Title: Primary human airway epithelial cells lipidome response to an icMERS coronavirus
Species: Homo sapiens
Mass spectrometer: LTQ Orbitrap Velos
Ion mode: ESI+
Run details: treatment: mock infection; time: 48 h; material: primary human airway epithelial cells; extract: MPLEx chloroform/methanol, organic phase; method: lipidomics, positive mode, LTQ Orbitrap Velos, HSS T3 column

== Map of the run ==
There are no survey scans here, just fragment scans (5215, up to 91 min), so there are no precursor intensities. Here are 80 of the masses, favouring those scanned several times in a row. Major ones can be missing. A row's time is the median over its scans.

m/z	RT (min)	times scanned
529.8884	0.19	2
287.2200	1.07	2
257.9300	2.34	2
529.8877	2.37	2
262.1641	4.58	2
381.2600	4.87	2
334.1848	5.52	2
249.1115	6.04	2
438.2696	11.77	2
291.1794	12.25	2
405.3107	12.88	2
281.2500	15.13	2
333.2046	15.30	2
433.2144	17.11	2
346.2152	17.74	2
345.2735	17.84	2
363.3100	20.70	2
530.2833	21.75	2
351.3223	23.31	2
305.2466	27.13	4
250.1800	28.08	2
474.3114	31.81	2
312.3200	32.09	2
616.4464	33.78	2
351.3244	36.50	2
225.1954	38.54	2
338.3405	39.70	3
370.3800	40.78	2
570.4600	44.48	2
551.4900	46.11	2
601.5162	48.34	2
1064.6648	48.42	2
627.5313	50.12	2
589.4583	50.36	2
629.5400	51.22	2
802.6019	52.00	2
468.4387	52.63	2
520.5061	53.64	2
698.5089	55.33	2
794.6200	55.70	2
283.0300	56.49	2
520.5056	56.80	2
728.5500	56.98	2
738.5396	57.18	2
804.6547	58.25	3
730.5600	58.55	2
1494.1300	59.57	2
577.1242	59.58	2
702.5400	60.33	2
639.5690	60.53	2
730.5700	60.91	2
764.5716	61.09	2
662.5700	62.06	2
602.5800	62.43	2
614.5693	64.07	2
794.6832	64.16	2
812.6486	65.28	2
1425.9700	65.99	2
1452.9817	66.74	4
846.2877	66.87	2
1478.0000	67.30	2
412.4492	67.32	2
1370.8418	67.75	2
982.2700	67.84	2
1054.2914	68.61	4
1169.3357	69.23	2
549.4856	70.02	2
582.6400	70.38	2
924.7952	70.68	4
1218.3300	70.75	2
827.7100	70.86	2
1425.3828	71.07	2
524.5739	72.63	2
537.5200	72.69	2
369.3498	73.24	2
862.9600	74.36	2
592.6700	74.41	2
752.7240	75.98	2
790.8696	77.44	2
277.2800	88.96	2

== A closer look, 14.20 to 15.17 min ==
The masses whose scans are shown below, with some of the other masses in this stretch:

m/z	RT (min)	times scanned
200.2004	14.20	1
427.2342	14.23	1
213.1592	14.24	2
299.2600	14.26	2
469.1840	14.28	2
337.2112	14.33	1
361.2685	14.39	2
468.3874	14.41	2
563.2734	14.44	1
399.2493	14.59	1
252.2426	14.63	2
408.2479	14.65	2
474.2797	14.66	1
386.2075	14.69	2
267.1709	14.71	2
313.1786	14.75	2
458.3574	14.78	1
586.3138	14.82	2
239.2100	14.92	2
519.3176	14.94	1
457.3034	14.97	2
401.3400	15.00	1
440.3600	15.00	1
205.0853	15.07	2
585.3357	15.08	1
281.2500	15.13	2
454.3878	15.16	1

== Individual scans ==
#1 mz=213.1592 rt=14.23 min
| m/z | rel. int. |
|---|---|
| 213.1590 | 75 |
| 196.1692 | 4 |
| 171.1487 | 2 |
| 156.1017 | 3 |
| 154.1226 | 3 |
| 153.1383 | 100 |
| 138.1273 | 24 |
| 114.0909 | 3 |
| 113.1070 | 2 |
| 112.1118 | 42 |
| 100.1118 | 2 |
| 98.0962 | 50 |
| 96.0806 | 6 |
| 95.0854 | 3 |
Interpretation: Likely formula C11H20N2O2 ([M+H]+, ion C11H21N2O2+).
Peak assignments: 213.1590 C11H21N2O2+ precursor | 153.1383 C9H17N2+ (C2H4O2 lost) | 138.1273 C9H16N+ (C2H5NO2 lost) | 112.1118 C7H14N+ (C4H7NO2 lost) | 98.0962 C6H12N+ (C5H9NO2 lost) | 96.0806 C6H10N+ (C5H11NO2 lost)

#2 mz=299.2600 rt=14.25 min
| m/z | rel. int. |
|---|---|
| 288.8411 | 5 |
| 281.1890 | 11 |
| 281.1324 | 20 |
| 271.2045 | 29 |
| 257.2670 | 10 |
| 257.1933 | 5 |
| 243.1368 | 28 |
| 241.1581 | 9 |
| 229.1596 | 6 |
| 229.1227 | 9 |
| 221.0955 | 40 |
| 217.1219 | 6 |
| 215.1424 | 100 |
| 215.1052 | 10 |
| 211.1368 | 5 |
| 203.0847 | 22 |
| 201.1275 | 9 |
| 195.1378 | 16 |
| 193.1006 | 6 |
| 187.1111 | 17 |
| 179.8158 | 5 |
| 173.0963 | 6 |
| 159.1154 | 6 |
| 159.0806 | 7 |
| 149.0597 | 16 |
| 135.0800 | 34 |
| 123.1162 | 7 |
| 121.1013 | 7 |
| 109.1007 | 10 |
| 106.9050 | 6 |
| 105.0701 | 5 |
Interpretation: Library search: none. Formula: undetermined.

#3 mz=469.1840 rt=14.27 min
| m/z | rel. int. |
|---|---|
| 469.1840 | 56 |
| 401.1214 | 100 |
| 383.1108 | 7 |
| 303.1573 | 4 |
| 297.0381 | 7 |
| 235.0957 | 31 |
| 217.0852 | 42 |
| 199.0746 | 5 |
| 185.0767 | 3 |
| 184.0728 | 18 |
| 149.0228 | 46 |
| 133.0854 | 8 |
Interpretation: Best ion formula, uncertain: C26H29O8+.
Peak assignments: 469.1840 C26H29O8+ precursor | 401.1214 C21H21O8+ (C5H8 lost) | 383.1108 C21H19O7+ (C5H10O lost) | 303.1573 C18H23O4+ (C8H6O4 lost) | 297.0381 C16H9O6+ (C10H20O2 lost) | 235.0957 C13H15O4+ | 217.0852 C13H13O3+ | 199.0746 C13H11O2+ | 149.0228 C8H5O3+ | 133.0854 C6H13O3+

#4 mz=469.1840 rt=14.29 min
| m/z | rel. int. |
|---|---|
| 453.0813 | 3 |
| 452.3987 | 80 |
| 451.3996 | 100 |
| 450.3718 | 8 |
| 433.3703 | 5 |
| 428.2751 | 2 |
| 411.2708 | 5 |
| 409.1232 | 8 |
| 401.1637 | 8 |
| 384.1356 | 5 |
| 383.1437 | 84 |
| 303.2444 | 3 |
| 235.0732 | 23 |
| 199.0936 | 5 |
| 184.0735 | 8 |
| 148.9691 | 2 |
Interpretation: Best ion formula, uncertain: C26H29O8+. This scan alone may not settle the call. Much of the strong signal is not assigned to this ion.

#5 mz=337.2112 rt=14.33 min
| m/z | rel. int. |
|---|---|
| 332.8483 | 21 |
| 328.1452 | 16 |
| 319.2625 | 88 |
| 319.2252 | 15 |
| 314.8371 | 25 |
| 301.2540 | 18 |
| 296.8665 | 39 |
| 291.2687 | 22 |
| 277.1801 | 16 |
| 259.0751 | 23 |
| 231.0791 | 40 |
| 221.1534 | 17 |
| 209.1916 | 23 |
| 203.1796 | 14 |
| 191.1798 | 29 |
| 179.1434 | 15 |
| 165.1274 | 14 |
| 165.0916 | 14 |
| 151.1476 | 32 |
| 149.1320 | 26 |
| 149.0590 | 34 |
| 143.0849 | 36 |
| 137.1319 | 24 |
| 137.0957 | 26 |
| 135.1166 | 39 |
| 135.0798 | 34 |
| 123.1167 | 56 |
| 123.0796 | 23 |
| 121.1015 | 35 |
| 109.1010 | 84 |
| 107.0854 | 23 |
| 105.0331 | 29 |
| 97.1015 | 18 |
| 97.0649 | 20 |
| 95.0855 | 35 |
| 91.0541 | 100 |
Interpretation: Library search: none. Formula: undetermined. By mass alone: 165.1274 C11H17O+, 151.1476 C11H19+, 149.1320 C11H17+, 143.0849 C11H11+, 137.1319 C10H17+, 137.0957 C9H13O+, 135.1166 C10H15+, 123.1167 C9H15+, 121.1015 C9H13+, 109.1010 C8H13+, 107.0854 C8H11+, 97.1015 C7H13+, 97.0649 C6H9O+, 95.0855 C7H11+, 91.0541 C7H7+.

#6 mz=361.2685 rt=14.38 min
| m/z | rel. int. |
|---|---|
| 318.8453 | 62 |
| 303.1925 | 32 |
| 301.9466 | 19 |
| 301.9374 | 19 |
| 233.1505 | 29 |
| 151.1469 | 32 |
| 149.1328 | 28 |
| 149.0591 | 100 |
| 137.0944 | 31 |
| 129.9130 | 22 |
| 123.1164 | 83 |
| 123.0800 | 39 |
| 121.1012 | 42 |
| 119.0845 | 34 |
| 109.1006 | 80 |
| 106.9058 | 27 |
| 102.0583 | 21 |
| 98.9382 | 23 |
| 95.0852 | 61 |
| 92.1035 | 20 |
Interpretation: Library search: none. Formula: undetermined. By mass alone: 149.1328 C11H17+, 123.1164 C9H15+, 121.1012 C9H13+, 119.0845 C9H11+, 109.1006 C8H13+, 95.0852 C7H11+.

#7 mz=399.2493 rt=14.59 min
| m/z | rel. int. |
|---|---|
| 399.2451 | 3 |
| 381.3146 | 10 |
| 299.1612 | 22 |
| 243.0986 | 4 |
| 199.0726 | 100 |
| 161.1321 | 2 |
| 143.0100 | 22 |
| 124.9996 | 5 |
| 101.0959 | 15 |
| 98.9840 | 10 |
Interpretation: C18H39O7P, [M+H]+: Tri(butoxyethyl)phosphate or an isomer (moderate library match). CCCCOCCOP(=O)(OCCOCCCC)OCCOCCCC.
Peak assignments: 399.2451 C18H40O7P+ precursor | 299.1612 C12H28O6P+ (C6H12O lost) | 243.0986 C8H20O6P+ (C10H20O lost) | 199.0726 C6H16O5P+ | 143.0100 C2H8O5P+ | 124.9996 C2H6O4P+ | 101.0959 C6H13O+ | 98.9840 H4O4P+

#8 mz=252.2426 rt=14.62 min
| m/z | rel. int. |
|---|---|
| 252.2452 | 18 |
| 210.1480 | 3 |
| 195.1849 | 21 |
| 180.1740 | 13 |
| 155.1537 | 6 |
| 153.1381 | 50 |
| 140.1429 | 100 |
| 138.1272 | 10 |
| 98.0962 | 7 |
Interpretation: Likely formula C15H29N3 ([M+H]+, ion C15H30N3+).
Peak assignments: 252.2452 C15H30N3+ precursor | 195.1849 C12H23N2+ (C3H7N lost) | 180.1740 C12H22N+ (C3H8N2 lost) | 155.1537 C9H19N2+ (C6H11N lost) | 153.1381 C9H17N2+ (C6H13N lost) | 140.1429 C9H18N+ (C6H12N2 lost) | 138.1272 C9H16N+ (C6H14N2 lost) | 98.0962 C6H12N+ (C9H18N2 lost)

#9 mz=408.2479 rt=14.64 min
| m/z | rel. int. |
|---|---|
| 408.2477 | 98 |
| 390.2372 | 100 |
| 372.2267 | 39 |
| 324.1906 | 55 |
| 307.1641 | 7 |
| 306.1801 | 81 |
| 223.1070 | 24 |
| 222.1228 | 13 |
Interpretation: Best ion formula, uncertain: C21H34N3O5+.
Peak assignments: 408.2477 C21H34N3O5+ precursor | 390.2372 C21H32N3O4+ (H2O lost) | 372.2267 C21H30N3O3+ (2 H2O lost) | 324.1906 C16H26N3O4+ (C5H8O lost) | 307.1641 C16H23N2O4+ (C5H11NO lost) | 306.1801 C16H24N3O3+ (C5H10O2 lost) | 223.1070 C11H15N2O3+ (C10H19NO2 lost) | 222.1228 C11H16N3O2+ (C10H18O3 lost)

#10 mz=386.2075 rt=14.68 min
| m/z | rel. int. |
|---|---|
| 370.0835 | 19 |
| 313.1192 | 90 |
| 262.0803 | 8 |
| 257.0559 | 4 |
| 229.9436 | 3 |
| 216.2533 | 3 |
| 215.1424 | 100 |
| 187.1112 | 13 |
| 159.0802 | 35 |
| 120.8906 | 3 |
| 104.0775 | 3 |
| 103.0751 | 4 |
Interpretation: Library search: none. Formula candidates: C19H33NO5P+, score 0.69. The first would be C19H32NO5P as [M+H]+. Assuming C19H33NO5P+: assigned ions: 313.1192 C15H22O5P+, 215.1424 C15H19O+, 187.1112 C13H15O+, 159.0802 C11H11O+.

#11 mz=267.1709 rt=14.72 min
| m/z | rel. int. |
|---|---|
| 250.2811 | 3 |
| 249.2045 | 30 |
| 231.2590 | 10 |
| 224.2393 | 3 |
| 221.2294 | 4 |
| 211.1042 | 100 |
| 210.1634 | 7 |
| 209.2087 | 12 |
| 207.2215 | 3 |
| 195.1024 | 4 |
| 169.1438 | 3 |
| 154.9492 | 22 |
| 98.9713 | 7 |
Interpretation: The ion is C12H28O4P+. This scan alone may not settle the call. Much of the strong signal is not assigned to this ion.

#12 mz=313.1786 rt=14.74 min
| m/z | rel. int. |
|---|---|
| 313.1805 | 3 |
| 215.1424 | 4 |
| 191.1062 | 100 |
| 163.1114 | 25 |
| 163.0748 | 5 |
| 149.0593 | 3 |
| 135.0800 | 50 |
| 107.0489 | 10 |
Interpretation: The ion is C20H25O3+.
Peak assignments: 313.1805 C20H25O3+ precursor | 191.1062 C12H15O2+ (C8H10O lost) | 163.1114 C11H15O+ (C9H10O2 lost) | 163.0748 C10H11O2+ (C10H14O lost) | 135.0800 C9H11O+ (C11H14O2 lost) | 107.0489 C7H7O+

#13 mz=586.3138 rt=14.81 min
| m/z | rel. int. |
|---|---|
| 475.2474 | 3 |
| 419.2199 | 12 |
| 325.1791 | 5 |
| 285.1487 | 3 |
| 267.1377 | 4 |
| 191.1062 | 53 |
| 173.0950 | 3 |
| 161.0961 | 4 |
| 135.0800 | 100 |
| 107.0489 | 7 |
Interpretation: Tentatively CC(C)(c1ccc(O)cc1)c1ccc(OCC(O)COc2ccc(C(C)(C)c3ccc(OCC4CO4)cc3)cc2)cc1 (C36H40O6, [M+NH4]+).
Possible structures for C36H40O6 [M+NH4]+ (probability): CC(C)(c1ccc(O)cc1)c1ccc(OCC(O)COc2ccc(C(C)(C)c3ccc(OCC4CO4)cc3)cc2)cc1: 0.57 | CC1(C)c2ccc(cc2)OCC(O)COc2ccc(cc2)C(C)(C)c2ccc(cc2)OCC(O)COc2ccc1cc2: 0.12 | something else: 0.31
Peak assignments: 419.2199 C27H31O4+ (C9H13NO2 lost) | 325.1791 C21H25O3+ | 191.1062 C12H15O2+ | 161.0961 C11H13O+ | 135.0800 C9H11O+ | 107.0489 C7H7O+

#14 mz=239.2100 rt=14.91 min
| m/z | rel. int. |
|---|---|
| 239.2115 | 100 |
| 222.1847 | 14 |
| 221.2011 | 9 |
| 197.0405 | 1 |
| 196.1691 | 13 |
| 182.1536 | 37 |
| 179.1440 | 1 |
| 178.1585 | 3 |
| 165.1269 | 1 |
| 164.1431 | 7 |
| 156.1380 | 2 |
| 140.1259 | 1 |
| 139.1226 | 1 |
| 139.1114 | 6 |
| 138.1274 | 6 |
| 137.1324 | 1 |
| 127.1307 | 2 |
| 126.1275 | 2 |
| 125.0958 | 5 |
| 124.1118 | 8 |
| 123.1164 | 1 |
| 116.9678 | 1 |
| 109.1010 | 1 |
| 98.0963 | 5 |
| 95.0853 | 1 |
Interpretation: Likely formula C14H26N2O ([M+H]+, ion C14H27N2O+).
Peak assignments: 239.2115 C14H27N2O+ precursor | 222.1847 C14H24NO+ (NH3 lost) | 221.2011 C14H25N2+ (H2O lost) | 196.1691 C12H22NO+ (C2H5N lost) | 182.1536 C11H20NO+ (C3H7N lost) | 178.1585 C12H20N+ (C2H7NO lost) | 164.1431 C11H18N+ (C3H9NO lost) | 156.1380 C9H18NO+ (C5H9N lost) | 139.1114 C9H15O+ (C5H12N2 lost) | 138.1274 C9H16N+ (C5H11NO lost) | 126.1275 C8H16N+ (C6H11NO lost) | 125.0958 C8H13O+ (C6H14N2 lost) | 124.1118 C8H14N+ (C6H13NO lost) | 98.0963 C6H12N+ (C8H15NO lost)

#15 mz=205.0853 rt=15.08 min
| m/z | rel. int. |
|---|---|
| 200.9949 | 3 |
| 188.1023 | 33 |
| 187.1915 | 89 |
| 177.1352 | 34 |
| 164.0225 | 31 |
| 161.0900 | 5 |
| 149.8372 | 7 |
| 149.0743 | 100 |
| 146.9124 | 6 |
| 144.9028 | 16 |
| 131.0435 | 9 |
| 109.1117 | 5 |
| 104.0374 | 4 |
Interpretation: Best ion formula, uncertain: C12H13O3+. This scan alone may not settle the call. Much of the strong signal is not assigned to this ion.

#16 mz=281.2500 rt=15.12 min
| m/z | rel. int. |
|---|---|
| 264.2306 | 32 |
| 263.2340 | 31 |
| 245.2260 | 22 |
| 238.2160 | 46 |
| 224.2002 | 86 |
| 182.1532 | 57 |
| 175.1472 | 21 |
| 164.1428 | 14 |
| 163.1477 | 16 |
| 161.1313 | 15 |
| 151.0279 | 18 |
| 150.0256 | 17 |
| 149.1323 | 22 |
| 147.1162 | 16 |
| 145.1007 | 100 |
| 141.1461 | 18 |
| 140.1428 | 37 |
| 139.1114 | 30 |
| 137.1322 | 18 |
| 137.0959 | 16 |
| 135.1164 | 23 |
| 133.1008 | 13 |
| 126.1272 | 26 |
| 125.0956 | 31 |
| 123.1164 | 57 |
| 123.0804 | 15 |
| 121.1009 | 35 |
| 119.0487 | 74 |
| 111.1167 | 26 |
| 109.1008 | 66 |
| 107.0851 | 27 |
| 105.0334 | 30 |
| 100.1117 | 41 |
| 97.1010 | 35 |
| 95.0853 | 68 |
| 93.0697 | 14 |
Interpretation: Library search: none. Formula: undetermined.

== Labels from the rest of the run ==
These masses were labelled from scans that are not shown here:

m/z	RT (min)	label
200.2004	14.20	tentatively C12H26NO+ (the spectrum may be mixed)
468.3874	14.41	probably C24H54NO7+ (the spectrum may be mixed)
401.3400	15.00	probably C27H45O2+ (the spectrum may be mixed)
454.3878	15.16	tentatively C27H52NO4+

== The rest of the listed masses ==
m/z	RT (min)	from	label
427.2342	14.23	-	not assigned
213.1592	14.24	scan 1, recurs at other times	probably C11H20N2O2 [M+H]+ (perhaps background, or a peak's tail)
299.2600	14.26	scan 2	not assigned
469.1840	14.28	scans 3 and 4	tentatively C26H29O8+
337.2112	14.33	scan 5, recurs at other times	not assigned (perhaps background, or a peak's tail)
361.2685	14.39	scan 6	not assigned
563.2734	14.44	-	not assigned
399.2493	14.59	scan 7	tentatively Tri(butoxyethyl)phosphate or an isomer, C18H39O7P [M+H]+, usually a lab contaminant
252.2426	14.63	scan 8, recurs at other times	probably C15H29N3 [M+H]+ (perhaps background, or a peak's tail)
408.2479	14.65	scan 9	tentatively C21H34N3O5+
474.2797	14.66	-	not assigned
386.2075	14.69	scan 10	not assigned
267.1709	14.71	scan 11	probably C12H28O4P+ (the spectrum may be mixed)
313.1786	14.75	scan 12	C20H25O3+
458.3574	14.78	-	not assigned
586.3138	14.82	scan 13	tentatively CC(C)(c1ccc(O)cc1)c1ccc(OCC(O)COc2ccc(C(C)(C)c3ccc(OCC4CO4)cc3)cc2)cc1, C36H40O6 [M+NH4]+, usually a lab contaminant
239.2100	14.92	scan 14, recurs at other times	probably C14H26N2O [M+H]+ (perhaps background, or a peak's tail)
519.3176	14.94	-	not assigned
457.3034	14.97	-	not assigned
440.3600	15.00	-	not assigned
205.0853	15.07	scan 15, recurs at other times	tentatively C12H13O3+ (the spectrum may be mixed) (perhaps background, or a peak's tail)
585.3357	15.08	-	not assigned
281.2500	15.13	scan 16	not assigned